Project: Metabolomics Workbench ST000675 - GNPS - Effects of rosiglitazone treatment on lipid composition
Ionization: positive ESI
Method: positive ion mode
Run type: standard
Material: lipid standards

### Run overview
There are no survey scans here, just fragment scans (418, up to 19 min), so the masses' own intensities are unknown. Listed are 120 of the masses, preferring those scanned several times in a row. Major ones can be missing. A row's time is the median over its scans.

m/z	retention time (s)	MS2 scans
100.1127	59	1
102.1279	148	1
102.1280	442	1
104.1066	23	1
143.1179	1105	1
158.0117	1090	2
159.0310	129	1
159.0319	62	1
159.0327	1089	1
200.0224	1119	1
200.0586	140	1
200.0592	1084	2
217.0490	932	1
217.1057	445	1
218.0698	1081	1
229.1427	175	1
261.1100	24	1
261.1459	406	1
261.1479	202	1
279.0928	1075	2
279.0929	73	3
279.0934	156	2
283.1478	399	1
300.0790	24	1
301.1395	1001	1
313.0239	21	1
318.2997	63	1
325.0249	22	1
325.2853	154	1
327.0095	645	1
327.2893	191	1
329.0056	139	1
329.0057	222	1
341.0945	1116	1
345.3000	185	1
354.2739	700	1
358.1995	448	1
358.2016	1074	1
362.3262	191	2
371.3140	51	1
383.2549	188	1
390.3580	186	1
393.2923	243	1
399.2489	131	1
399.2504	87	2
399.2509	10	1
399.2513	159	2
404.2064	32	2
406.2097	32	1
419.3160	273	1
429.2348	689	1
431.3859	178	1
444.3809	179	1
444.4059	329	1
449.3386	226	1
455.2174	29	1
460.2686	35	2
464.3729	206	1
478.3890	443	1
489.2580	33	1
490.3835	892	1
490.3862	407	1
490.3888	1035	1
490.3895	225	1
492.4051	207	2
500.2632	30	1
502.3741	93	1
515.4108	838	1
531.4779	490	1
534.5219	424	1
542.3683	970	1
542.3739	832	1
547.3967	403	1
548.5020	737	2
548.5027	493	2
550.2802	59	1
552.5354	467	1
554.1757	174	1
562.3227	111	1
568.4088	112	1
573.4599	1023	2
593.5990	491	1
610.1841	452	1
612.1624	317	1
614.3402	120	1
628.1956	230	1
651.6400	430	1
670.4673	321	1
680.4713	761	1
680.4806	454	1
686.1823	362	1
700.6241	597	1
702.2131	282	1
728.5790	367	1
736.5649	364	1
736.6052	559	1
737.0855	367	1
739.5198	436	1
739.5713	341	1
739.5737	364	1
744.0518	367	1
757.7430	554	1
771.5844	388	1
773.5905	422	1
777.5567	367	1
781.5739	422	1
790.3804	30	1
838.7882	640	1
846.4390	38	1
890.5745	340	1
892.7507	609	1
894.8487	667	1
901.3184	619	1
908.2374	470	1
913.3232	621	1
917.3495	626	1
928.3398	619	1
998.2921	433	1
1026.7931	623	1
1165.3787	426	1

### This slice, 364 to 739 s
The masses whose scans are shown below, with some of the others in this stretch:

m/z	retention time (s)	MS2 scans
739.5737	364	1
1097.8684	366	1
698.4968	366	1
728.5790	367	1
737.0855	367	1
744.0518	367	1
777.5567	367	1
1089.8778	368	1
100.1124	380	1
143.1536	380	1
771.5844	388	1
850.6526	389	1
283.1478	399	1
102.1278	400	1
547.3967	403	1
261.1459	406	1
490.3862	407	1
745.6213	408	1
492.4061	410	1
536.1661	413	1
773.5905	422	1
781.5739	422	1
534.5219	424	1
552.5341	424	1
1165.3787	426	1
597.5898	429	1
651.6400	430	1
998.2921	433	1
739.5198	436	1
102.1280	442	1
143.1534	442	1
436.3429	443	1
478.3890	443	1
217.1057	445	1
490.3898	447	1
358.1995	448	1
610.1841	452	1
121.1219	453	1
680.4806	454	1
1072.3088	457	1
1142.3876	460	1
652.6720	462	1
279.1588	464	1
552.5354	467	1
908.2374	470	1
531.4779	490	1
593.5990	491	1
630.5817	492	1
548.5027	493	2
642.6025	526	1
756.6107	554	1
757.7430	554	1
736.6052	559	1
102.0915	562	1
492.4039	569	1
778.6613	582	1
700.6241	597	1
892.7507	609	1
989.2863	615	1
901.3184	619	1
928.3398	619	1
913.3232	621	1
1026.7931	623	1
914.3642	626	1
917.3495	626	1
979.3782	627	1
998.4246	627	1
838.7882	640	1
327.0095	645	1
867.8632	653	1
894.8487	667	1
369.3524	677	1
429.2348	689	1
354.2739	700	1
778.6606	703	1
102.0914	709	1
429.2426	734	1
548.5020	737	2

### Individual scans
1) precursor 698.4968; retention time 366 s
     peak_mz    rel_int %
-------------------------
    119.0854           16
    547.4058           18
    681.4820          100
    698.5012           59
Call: Best ion formula, uncertain: C42H68NO7+. Much of the strong signal is not assigned to this ion.

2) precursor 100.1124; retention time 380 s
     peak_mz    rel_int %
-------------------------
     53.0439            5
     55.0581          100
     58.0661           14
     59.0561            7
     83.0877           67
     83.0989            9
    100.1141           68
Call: Losses from the precursor: C3H6 to 58.0661. By mass alone: 58.0661 C3H8N+.

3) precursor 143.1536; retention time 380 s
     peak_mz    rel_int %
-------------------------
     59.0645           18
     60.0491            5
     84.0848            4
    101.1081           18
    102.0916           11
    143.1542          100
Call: Ion C8H19N2+, likely [M+H]+ of C8H18N2; structure open.

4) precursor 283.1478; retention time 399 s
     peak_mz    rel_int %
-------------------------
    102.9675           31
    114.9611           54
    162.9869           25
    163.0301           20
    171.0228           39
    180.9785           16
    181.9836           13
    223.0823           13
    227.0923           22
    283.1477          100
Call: Ion C12H28O3PS+, likely [M+H]+ of C12H27O3PS; structure open.

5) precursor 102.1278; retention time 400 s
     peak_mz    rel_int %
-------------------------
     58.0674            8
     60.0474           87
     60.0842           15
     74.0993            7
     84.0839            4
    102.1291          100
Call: Best ion formula, uncertain: C6H16N+.

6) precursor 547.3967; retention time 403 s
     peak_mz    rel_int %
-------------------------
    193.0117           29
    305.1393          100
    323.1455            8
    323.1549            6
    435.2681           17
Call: Ion C33H55O6+, likely [M+H]+ of C33H54O6; structure open.
Peaks: 193.0117 = C9H5O5+ | 305.1393 = C17H21O5+

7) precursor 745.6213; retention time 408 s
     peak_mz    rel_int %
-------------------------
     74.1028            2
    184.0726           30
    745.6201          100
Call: Ion C42H86N2O6P+, likely [M+H]+ of C42H85N2O6P; structure open. This scan alone may not settle the call.
Peaks: 184.0726 = C5H15NO4P+ | 745.6201 = precursor

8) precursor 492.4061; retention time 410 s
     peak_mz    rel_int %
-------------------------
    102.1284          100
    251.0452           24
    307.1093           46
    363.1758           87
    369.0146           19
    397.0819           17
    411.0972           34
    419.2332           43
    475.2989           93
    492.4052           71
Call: Best ion formula, uncertain: C30H54NO4+. The call may need more than this one scan. Much of the strong signal is not assigned to this ion.

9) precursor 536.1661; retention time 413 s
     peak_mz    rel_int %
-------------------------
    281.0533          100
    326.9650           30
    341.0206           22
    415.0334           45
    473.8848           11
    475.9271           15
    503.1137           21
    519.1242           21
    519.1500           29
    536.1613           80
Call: Reads as siloxane background ion.

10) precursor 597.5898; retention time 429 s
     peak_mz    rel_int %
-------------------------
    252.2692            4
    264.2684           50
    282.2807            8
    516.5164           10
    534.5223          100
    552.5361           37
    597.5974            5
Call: Likely the lipid Cer 37:1;O2 (C37H73NO3, [M+NH4]+).
Peaks: 252.2692 = C17H34N+ | 264.2684 = C18H34N+ | 282.2807 = C18H36NO+ | 516.5164 = C35H66NO+ | 534.5223 = C35H68NO2+ | 552.5361 = C35H70NO3+ loss of C2H7N | 597.5974 = precursor

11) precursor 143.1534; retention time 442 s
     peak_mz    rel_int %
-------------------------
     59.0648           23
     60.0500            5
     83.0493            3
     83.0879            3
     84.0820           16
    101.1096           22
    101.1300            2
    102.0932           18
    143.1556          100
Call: Best ion formula, uncertain: C8H19N2+. This scan alone may not settle the call.

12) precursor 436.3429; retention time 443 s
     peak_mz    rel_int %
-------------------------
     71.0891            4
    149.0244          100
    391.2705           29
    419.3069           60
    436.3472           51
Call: Ion C26H46NO4+, likely [M+NH4]+ of C26H42O4; structure open.
Peaks: 149.0244 = C8H5O3+ | 436.3472 = precursor

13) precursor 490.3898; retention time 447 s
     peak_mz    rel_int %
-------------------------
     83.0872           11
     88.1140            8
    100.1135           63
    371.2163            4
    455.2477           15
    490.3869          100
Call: Ion C30H52NO4+, likely [M+H]+ of C30H51NO4; structure open.
Peaks: 83.0872 = C6H11+ | 100.1135 = C6H14N+ | 490.3869 = precursor

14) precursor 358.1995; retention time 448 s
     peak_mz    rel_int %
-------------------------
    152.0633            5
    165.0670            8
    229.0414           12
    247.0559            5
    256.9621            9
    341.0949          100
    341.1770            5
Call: Best ion formula, uncertain: C21H28NO4+. The call may need more than this one scan. Much of the strong signal is not assigned to this ion.

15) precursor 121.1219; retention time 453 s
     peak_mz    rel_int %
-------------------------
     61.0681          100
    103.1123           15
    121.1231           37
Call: Best ion formula, uncertain: C6H17O2+. Much of the strong signal is not assigned to this ion.

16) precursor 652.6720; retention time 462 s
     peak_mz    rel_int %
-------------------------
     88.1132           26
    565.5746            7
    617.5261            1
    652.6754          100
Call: By mass alone: 88.1132 C5H14N+. Formula candidates: C46H86N+ 0.49.

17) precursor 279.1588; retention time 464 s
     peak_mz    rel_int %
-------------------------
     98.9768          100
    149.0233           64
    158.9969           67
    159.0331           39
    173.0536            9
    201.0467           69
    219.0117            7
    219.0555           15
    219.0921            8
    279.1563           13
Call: Likely calcium adduct ion: CaC10H27N2O4+.

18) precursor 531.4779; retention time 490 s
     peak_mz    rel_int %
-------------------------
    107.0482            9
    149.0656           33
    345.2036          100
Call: Composition C35H63O3+; not identified further. This scan alone may not settle the call.

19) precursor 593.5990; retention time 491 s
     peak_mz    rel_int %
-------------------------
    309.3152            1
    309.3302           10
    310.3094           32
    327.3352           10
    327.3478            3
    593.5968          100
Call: [M+H]+ of C38H76N2O2; probably CCCCCCCCCCCCCCCCCC(=O)NCCNC(=O)CCCCCCCCCCCCCCCCC or a near isomer.
Peaks: 309.3152 = C21H41O+ | 309.3302 = C20H41N2+ | 310.3094 = C20H40NO+ | 327.3352 = C20H43N2O+ | 593.5968 = precursor

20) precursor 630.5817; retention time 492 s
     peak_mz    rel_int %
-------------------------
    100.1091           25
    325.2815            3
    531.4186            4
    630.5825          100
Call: Composition C39H77NNaO3+; not identified further. This ion alone may not settle the call.

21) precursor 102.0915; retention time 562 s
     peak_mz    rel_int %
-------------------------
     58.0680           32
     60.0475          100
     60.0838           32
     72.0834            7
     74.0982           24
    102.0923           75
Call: Best ion formula, uncertain: C5H12NO+.

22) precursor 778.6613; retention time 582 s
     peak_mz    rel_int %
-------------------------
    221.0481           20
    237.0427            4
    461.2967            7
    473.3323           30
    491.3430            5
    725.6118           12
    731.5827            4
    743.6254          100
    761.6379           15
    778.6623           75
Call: Losses from the precursor: NH3 to 761.6379, H2O + NH3 to 743.6254.

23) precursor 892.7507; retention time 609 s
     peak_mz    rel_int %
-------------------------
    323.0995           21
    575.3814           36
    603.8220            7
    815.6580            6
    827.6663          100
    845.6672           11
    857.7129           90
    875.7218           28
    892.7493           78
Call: Best ion formula, uncertain: C58H99O6+. The selected precursor is its M+1 isotope peak.

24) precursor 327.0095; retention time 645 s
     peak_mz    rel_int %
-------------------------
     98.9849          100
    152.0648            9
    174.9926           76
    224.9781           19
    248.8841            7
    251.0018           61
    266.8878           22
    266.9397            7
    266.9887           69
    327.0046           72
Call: Composition C9H19Cl3O4P+; not identified further.

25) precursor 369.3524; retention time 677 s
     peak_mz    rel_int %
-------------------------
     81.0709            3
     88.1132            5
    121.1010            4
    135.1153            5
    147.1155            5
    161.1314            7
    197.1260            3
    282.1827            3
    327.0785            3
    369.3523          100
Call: By mass alone: 88.1132 C5H14N+, 81.0709 C6H9+.

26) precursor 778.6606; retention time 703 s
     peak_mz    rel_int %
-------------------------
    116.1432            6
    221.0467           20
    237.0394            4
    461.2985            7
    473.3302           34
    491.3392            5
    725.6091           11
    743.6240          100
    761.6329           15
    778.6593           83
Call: Losses from the precursor: NH3 to 761.6329, H2O + NH3 to 743.6240. By mass alone: 116.1432 C7H18N+.

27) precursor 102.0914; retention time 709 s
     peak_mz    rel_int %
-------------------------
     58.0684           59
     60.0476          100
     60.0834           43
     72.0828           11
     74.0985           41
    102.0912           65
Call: Best ion formula, uncertain: C5H12NO+.

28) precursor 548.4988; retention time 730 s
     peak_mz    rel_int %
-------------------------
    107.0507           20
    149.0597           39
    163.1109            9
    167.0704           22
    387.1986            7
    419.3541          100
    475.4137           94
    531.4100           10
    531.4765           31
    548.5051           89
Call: [M+NH4]+ of C35H62O3; probably Irganox 1076, CCCCCCCCCCCCCCCCCCOC(=O)CCc1cc(C(C)(C)C)c(O)c(C(C)(C)C)c1 or a near isomer.
Peaks: 107.0507 = C7H7O+ | 149.0597 = C9H9O2+ | 163.1109 = C11H15O+ | 167.0704 = C9H11O3+ | 419.3541 = C27H47O3+ loss of C8H19N | 475.4137 = C31H55O3+ loss of C4H11N | 531.4765 = C35H63O3+ loss of NH3 | 548.5051 = precursor
Possible structures for C35H62O3 [M+NH4]+ (probability): 38% Irganox 1076, CCCCCCCCCCCCCCCCCCOC(=O)CCc1cc(C(C)(C)C)c(O)c(C(C)(C)C)c1 | 3% octadecyl 3-(2,3-ditert-butyl-4-hydroxyphenyl)propanoate, CCCCCCCCCCCCCCCCCCOC(=O)CCc1ccc(O)c(C(C)(C)C)c1C(C)(C)C | 59% something else

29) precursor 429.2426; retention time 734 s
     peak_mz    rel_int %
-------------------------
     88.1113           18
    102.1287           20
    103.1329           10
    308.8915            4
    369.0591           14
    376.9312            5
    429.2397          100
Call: By mass alone: 102.1287 C6H16N+, 88.1113 C5H14N+.

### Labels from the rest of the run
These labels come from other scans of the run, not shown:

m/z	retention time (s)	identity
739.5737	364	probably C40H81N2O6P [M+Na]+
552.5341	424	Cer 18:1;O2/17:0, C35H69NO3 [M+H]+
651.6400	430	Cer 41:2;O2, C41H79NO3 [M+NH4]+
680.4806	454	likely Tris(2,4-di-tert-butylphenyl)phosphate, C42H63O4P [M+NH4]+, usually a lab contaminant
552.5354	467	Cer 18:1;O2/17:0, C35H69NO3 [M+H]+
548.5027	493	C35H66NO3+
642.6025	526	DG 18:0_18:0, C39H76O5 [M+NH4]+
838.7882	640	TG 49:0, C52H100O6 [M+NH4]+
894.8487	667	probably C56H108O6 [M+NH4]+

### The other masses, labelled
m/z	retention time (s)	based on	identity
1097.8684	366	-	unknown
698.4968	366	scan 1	tentatively C42H68NO7+ (the spectrum may be mixed)
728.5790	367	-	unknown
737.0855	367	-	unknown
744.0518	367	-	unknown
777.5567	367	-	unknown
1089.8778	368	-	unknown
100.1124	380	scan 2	unknown
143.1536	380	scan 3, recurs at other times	probably C8H18N2 [M+H]+ (perhaps background, or a peak's tail)
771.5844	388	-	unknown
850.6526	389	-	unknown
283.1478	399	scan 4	probably C12H27O3PS [M+H]+
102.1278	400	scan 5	tentatively C6H16N+
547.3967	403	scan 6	probably C33H54O6 [M+H]+
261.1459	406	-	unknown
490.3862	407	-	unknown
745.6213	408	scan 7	probably C42H85N2O6P [M+H]+
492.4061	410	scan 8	tentatively C30H54NO4+ (the spectrum may be mixed)
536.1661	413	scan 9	probably a siloxane background ion
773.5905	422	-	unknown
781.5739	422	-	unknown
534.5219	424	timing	probably [M+H-H2O]+ of the molecule that gives 552.5341 (Cer 18:1;O2/17:0)
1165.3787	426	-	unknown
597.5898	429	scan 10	likely Cer 37:1;O2, C37H73NO3 [M+NH4]+
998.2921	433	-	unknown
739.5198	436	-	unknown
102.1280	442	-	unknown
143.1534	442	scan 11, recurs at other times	tentatively C8H19N2+ (perhaps background, or a peak's tail)
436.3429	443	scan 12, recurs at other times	probably C26H42O4 [M+NH4]+ (perhaps background, or a peak's tail)
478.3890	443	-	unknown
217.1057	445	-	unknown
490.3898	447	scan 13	probably C30H51NO4 [M+H]+
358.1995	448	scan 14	tentatively C21H28NO4+ (the spectrum may be mixed)
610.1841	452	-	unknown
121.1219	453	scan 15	tentatively C6H17O2+ (the spectrum may be mixed)
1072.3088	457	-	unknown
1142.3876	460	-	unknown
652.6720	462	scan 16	unknown
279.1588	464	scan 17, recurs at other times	probably a calcium adduct ion (perhaps background, or a peak's tail)
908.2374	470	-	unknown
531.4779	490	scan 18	probably C35H63O3+
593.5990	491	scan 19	likely CCCCCCCCCCCCCCCCCC(=O)NCCNC(=O)CCCCCCCCCCCCCCCCC or an isomer, C38H76N2O2 [M+H]+, usually a lab contaminant
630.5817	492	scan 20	probably C39H77NNaO3+
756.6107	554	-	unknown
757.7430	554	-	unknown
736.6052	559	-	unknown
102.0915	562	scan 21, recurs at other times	tentatively C5H12NO+ (perhaps background, or a peak's tail)
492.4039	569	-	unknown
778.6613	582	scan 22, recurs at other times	unknown (perhaps background, or a peak's tail)
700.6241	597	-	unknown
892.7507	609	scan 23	perhaps an isotope peak of C58H99O6+
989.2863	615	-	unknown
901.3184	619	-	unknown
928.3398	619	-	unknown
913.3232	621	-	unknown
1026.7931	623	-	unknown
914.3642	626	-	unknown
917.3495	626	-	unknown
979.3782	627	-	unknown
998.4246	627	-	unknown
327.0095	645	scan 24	probably C9H19Cl3O4P+
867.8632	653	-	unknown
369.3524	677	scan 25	unknown
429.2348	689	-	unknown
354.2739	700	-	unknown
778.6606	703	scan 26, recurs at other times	unknown (perhaps background, or a peak's tail)
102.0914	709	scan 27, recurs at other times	tentatively C5H12NO+ (perhaps background, or a peak's tail)
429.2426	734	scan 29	unknown
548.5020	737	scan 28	likely Irganox 1076 or an isomer, C35H62O3 [M+NH4]+, usually a lab contaminant

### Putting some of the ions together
- At 424 s, 2 masses probably come from one molecule, Cer 18:1;O2/17:0 (C35H69NO3): 552.5341 [M+H]+ and 534.5219 [M+H-H2O]+.